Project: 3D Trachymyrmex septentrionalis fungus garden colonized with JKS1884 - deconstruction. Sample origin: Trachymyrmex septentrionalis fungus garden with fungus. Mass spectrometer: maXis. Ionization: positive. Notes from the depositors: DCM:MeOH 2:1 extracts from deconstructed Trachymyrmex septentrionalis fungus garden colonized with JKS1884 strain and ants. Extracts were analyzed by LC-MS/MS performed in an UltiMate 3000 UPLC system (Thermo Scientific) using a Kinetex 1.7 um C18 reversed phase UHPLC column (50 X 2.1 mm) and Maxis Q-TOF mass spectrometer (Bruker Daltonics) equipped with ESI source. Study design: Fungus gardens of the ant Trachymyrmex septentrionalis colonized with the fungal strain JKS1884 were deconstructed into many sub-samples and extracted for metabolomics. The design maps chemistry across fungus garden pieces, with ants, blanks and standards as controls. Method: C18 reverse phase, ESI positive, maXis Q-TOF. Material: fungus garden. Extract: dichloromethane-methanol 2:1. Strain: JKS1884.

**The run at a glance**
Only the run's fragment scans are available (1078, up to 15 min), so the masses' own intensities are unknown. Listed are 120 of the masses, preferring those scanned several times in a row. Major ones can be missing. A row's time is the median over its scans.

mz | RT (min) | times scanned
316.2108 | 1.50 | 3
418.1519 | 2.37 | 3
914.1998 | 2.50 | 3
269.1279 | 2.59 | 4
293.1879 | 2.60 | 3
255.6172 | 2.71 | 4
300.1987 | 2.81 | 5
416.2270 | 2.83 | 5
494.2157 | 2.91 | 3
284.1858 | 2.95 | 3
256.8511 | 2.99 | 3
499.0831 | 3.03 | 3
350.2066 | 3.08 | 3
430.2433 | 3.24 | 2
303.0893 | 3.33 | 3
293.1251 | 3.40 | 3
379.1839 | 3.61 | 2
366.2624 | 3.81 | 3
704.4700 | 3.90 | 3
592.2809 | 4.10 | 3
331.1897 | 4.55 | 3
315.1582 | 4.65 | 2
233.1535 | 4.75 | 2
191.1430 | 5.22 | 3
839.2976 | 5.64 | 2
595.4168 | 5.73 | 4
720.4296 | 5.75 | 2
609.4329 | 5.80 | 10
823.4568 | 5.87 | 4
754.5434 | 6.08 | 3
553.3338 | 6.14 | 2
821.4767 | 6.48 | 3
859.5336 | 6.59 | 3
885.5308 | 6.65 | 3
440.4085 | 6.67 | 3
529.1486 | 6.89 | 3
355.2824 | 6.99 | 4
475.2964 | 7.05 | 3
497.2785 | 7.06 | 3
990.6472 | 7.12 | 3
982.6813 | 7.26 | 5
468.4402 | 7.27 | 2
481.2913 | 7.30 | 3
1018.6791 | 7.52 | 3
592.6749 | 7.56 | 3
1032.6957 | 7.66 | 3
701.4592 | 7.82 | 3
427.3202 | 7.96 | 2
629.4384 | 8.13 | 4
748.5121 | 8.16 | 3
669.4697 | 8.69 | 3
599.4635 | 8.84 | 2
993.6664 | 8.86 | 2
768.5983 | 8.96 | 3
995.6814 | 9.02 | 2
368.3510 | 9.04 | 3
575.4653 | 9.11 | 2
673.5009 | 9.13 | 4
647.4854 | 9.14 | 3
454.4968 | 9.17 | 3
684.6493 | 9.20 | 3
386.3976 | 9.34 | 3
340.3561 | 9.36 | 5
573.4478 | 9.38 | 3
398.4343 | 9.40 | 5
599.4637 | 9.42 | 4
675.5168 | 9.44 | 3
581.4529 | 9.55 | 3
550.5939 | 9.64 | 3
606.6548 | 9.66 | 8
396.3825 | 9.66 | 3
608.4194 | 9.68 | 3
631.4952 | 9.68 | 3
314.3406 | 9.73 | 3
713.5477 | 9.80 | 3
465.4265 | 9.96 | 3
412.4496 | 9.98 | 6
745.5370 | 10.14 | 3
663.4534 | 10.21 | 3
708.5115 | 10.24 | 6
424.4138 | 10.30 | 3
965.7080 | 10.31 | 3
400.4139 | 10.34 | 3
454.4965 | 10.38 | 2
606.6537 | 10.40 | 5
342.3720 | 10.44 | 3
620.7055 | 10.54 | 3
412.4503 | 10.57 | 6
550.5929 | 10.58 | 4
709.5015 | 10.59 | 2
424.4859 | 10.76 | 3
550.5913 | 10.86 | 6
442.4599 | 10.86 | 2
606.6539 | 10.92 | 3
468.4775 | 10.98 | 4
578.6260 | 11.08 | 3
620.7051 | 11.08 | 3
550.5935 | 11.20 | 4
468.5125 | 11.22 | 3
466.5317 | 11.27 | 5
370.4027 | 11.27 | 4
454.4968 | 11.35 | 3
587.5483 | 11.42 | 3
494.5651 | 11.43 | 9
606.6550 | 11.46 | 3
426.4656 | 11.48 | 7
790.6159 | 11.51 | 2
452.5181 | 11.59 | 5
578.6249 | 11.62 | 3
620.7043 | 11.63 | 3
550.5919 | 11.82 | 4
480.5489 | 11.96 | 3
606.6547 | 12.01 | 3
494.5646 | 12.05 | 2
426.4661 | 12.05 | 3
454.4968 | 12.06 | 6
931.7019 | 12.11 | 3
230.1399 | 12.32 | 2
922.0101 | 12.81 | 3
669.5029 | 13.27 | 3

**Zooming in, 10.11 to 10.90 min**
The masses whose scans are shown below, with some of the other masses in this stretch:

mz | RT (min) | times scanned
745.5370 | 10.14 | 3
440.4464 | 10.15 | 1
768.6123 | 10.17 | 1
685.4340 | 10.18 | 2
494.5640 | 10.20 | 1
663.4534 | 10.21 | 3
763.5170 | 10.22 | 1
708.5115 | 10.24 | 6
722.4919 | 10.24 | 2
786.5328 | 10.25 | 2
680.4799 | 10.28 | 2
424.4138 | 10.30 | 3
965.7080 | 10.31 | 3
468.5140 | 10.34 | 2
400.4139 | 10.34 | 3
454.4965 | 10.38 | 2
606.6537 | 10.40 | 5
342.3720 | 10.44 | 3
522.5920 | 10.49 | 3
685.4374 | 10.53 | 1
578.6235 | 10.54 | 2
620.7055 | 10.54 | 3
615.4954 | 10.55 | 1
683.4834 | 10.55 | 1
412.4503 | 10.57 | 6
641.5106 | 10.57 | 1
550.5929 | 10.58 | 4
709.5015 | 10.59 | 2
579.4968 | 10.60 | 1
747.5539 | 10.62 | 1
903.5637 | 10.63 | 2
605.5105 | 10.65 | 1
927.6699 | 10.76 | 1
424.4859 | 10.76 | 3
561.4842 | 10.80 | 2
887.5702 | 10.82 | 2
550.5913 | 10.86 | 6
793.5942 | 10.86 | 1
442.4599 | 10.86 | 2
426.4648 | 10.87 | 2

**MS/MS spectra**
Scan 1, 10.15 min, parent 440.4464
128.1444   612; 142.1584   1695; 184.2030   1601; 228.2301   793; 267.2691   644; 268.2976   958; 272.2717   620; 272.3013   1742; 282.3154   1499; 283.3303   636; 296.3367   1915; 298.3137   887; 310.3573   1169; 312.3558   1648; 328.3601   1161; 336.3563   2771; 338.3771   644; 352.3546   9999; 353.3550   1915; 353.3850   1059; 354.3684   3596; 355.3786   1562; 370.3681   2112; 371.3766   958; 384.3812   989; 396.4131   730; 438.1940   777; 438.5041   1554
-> Best ion formula, uncertain: C28H58NO2+. A better scan would help confirm this.

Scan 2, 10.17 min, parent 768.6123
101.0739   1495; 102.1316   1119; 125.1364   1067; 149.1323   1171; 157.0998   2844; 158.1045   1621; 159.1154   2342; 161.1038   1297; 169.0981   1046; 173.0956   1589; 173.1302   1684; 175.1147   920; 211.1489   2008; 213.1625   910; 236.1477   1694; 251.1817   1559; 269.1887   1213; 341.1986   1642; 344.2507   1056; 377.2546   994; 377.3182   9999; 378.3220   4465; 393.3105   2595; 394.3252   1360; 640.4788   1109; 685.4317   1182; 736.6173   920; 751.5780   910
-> Best ion formula, uncertain: C48H82NO6+.

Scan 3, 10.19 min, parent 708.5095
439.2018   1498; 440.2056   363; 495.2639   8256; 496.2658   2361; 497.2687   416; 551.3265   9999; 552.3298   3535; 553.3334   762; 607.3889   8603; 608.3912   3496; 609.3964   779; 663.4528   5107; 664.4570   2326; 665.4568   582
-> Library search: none. Candidate ion formulas, none certain: C46H66N3O3+, score 0.09. Neutral losses: C2H7N to 663.4528.

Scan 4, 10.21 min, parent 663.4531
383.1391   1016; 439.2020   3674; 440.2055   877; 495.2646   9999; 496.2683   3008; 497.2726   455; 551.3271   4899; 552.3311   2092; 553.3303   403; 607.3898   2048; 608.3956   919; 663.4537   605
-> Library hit: Tris(2,4-di-tert-butylphenyl)phosphate; C42H63O4P; [M+H]+; CC(C)(C)c1ccc(OP(=O)(Oc2ccc(C(C)(C)C)cc2C(C)(C)C)Oc2ccc(C(C)(C)C)cc2C(C)(C)C)c(C(C)(C)C)c1. No standard was run, so an isomer is possible. Belongs to Organic phosphoric acids and derivatives.
Peak assignments:
  439.2020 = C26H32O4P+
  495.2646 = C30H40O4P+
  551.3271 = C34H48O4P+
  607.3898 = C38H56O4P+ (loss of C4H8)
  663.4537 = C42H64O4P+ precursor

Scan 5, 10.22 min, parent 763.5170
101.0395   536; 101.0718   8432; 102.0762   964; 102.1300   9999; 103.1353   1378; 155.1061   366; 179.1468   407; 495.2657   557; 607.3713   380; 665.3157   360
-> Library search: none. No confident formula. Low-mass fragments fit 101.0718 C4H9N2O+, 101.0395 C8H5+.

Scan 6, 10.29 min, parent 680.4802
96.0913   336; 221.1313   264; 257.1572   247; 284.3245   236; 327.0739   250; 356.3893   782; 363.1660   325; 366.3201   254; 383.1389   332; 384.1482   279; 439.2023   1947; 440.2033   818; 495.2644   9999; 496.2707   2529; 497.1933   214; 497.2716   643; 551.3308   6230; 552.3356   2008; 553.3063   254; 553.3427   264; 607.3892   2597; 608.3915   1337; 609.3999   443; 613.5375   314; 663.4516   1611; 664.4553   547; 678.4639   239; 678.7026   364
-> Appears at about the same time as scan 4, and the two masses fit one molecule, C42H63O4P, as [M+H]+ there and [M+NH4]+ here. [M+NH4]+ of C42H63O4P, probably Tris(2,4-di-tert-butylphenyl)phosphate, CC(C)(C)c1ccc(OP(=O)(Oc2ccc(C(C)(C)C)cc2C(C)(C)C)Oc2ccc(C(C)(C)C)cc2C(C)(C)C)c(C(C)(C)C)c1. Likely class: Organic phosphoric acids and derivatives.
Peak assignments:
  356.3893 = C23H50NO+
  439.2023 = C26H32O4P+
  495.2644 = C30H40O4P+
  551.3308 = C34H48O4P+
  607.3892 = C38H56O4P+ (loss of C4H11N)
  663.4516 = C42H64O4P+ (loss of NH3)
Structure candidates for C42H63O4P [M+NH4]+, most likely first:
  Tris(2,4-di-tert-butylphenyl)phosphate, CC(C)(C)c1ccc(OP(=O)(Oc2ccc(C(C)(C)C)cc2C(C)(C)C)Oc2ccc(C(C)(C)C)cc2C(C)(C)C)c(C(C)(C)C)c1 0.79
  not listed 0.21

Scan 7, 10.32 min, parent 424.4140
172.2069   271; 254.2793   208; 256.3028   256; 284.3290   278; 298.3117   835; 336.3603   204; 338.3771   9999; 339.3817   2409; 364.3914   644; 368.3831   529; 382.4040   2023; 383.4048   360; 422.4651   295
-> Best ion formula, uncertain: C27H54NO2+. A better scan would help confirm this.
Peak assignments:
  298.3117 = C19H40NO+
  338.3771 = C23H48N+ (loss of C4H6O2)
  382.4040 = C25H52NO+ (loss of C2H2O)

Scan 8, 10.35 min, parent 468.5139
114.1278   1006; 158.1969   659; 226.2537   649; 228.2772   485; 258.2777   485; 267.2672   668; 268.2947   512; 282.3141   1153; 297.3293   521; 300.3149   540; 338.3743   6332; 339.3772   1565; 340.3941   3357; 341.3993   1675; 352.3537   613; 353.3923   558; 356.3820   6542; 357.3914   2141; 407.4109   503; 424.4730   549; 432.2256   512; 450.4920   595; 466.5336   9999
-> Best ion formula, uncertain: C31H66NO+. Much of the strong signal is not assigned to this ion.

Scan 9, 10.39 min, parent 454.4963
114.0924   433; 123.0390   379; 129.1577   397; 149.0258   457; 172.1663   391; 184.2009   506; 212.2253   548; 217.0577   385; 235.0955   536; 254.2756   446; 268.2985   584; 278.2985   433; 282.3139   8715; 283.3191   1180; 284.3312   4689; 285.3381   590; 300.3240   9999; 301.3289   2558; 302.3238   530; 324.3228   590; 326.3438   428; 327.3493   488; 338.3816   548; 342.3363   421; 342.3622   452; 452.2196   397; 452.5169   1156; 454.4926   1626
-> Best ion formula, uncertain: C30H64NO+. A better scan would help confirm this.

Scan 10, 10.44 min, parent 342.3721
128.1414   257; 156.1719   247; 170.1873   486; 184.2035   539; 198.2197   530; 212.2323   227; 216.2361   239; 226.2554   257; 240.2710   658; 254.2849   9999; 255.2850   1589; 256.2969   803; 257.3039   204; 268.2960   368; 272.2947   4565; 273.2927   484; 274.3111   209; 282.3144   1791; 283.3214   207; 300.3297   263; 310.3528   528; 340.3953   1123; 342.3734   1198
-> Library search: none. Candidate ion formulas, none certain: C22H48NO+, score 0.18.

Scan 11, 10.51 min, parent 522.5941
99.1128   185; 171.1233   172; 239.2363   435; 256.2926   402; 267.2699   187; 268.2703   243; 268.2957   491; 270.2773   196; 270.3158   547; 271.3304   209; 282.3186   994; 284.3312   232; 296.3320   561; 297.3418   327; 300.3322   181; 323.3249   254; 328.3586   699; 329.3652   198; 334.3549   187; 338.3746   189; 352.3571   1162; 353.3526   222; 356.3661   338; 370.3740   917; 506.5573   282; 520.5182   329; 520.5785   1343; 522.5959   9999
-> Best ion formula, uncertain: C36H76N+. A better scan would help confirm this.

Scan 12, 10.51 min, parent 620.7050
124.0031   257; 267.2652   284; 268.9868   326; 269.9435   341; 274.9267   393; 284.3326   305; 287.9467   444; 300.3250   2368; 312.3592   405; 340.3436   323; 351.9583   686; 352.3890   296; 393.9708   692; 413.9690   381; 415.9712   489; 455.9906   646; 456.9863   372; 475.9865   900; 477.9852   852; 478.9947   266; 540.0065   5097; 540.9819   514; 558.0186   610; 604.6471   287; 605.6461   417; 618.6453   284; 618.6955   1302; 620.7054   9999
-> Likely inorganic or metal-containing ion. A better scan would help confirm this.

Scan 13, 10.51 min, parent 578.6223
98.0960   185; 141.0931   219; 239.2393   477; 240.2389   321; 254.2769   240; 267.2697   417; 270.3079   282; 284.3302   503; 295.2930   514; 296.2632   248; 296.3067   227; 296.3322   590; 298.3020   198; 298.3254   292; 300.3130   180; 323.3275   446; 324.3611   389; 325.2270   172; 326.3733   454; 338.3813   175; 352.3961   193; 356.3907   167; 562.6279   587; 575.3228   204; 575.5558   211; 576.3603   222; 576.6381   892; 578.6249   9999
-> Best ion formula, uncertain: C39H80NO+.

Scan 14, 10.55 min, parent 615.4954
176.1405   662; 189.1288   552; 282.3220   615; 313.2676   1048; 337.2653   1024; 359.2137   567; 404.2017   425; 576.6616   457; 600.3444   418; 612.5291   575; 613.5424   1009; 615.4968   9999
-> Best ion formula, uncertain: C39H67O5+. A better scan would help confirm this.

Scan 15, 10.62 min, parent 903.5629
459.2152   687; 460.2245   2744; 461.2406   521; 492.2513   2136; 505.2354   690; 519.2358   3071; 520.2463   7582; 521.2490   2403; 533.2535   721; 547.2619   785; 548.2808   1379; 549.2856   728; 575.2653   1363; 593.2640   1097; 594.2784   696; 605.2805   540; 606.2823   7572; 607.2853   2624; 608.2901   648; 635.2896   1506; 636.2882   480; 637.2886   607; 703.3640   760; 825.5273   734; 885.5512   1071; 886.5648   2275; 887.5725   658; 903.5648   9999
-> Best ion formula, uncertain: C55H75N4O7+. This spectrum alone may not be enough to confirm it.
Peak assignments:
  460.2245 = C27H30N3O4+
  461.2406 = C23H33N4O6+
  492.2513 = C28H34N3O5+
  519.2358 = C31H35O7+
  547.2619 = C35H35N2O4+
  548.2808 = C36H38NO4+
  575.2653 = C35H35N4O4+
  593.2640 = C36H37N2O6+
  606.2823 = C36H38N4O5+•
  635.2896 = C37H39N4O6+
  637.2886 = C38H41N2O7+
  703.3640 = C45H51O7+
  885.5512 = C55H73N4O6+ (loss of H2O)
  886.5648 = C55H74N4O6+•
  903.5648 = C55H75N4O7+ precursor

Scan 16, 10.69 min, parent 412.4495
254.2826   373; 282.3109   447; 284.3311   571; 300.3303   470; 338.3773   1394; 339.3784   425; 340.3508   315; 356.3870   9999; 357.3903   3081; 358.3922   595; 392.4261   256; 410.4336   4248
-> Best ion formula, uncertain: C27H58NO+. A better scan would help confirm this.

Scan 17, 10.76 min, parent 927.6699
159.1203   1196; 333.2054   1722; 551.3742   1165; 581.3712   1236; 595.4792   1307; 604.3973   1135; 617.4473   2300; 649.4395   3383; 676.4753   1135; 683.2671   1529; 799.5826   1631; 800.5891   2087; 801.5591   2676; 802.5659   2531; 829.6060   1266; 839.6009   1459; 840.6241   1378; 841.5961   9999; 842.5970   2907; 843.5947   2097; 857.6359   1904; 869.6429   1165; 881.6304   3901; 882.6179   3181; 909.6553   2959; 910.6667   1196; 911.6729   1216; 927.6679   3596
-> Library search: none. No confident formula. Neutral losses: C2H7N to 882.6179, C2H6O to 881.6304.

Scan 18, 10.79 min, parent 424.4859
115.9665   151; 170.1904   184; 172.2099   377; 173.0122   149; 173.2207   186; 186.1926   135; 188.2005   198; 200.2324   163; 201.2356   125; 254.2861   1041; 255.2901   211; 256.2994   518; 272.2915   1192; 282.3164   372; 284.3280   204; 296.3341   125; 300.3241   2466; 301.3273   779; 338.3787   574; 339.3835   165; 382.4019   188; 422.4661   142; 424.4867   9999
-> Best ion formula, uncertain: C29H62N+. A better scan would help confirm this.

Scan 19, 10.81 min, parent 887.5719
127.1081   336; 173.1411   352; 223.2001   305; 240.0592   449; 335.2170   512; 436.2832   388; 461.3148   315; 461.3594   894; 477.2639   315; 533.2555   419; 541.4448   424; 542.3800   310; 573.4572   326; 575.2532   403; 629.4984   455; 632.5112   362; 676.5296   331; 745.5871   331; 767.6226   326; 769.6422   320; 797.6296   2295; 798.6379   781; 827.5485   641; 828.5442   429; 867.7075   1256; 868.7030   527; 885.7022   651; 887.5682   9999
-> Best ion formula, uncertain: C55H75N4O6+. A better scan would help confirm this.

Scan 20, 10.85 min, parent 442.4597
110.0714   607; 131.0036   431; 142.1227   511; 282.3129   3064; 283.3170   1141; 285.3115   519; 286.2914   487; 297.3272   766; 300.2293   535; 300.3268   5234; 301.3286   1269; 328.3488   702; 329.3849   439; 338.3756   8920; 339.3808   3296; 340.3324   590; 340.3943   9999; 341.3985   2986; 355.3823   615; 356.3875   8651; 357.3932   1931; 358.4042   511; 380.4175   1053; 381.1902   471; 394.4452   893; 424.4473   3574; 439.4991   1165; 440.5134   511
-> Best ion formula, uncertain: C28H60NO2+. A better scan would help confirm this.

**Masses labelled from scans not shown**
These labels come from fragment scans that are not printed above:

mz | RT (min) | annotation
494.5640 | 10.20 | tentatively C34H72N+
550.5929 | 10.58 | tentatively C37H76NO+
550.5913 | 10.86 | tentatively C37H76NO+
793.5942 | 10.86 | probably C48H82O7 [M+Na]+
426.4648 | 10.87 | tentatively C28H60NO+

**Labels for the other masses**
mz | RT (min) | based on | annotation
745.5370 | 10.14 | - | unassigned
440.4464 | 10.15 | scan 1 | tentatively C28H58NO2+
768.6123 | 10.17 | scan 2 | tentatively C48H82NO6+
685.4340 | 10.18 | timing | probably [M+Na]+ of the molecule that gives 663.4534 (putatively Tris(2,4-di-tert-butylphenyl)phosphate), usually a lab contaminant
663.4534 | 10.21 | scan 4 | putatively Tris(2,4-di-tert-butylphenyl)phosphate, C42H63O4P [M+H]+, usually a lab contaminant
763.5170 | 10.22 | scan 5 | unassigned
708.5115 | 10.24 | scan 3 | unassigned
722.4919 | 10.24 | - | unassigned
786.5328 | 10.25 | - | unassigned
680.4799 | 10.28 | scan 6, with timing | probably [M+NH4]+ of the molecule that gives 663.4534 (putatively Tris(2,4-di-tert-butylphenyl)phosphate), usually a lab contaminant
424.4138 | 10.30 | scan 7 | tentatively C27H54NO2+
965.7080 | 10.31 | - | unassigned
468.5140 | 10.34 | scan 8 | tentatively C31H66NO+ (the spectrum may be mixed)
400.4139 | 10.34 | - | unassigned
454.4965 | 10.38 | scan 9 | tentatively C30H64NO+
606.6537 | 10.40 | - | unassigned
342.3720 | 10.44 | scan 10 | unassigned
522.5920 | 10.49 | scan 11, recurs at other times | tentatively C36H76N+ (perhaps background, or a peak's tail)
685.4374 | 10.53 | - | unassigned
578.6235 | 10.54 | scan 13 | tentatively C39H80NO+
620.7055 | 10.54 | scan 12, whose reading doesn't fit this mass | unassigned
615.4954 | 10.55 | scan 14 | tentatively C39H67O5+
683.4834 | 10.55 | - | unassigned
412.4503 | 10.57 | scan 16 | tentatively C27H58NO+
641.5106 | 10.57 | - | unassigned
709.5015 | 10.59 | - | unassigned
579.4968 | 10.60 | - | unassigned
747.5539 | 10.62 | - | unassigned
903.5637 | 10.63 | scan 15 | tentatively C55H75N4O7+
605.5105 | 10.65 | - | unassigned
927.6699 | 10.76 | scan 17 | unassigned
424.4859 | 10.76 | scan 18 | tentatively C29H62N+
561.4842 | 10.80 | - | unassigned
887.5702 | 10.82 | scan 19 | tentatively C55H75N4O6+
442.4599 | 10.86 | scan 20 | tentatively C28H60NO2+

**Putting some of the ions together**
- At 10.21 min, 3 masses probably come from one molecule, putatively Tris(2,4-di-tert-butylphenyl)phosphate (C42H63O4P), usually a lab contaminant: 663.4534 [M+H]+, 685.4340 [M+Na]+ and 680.4799 [M+NH4]+.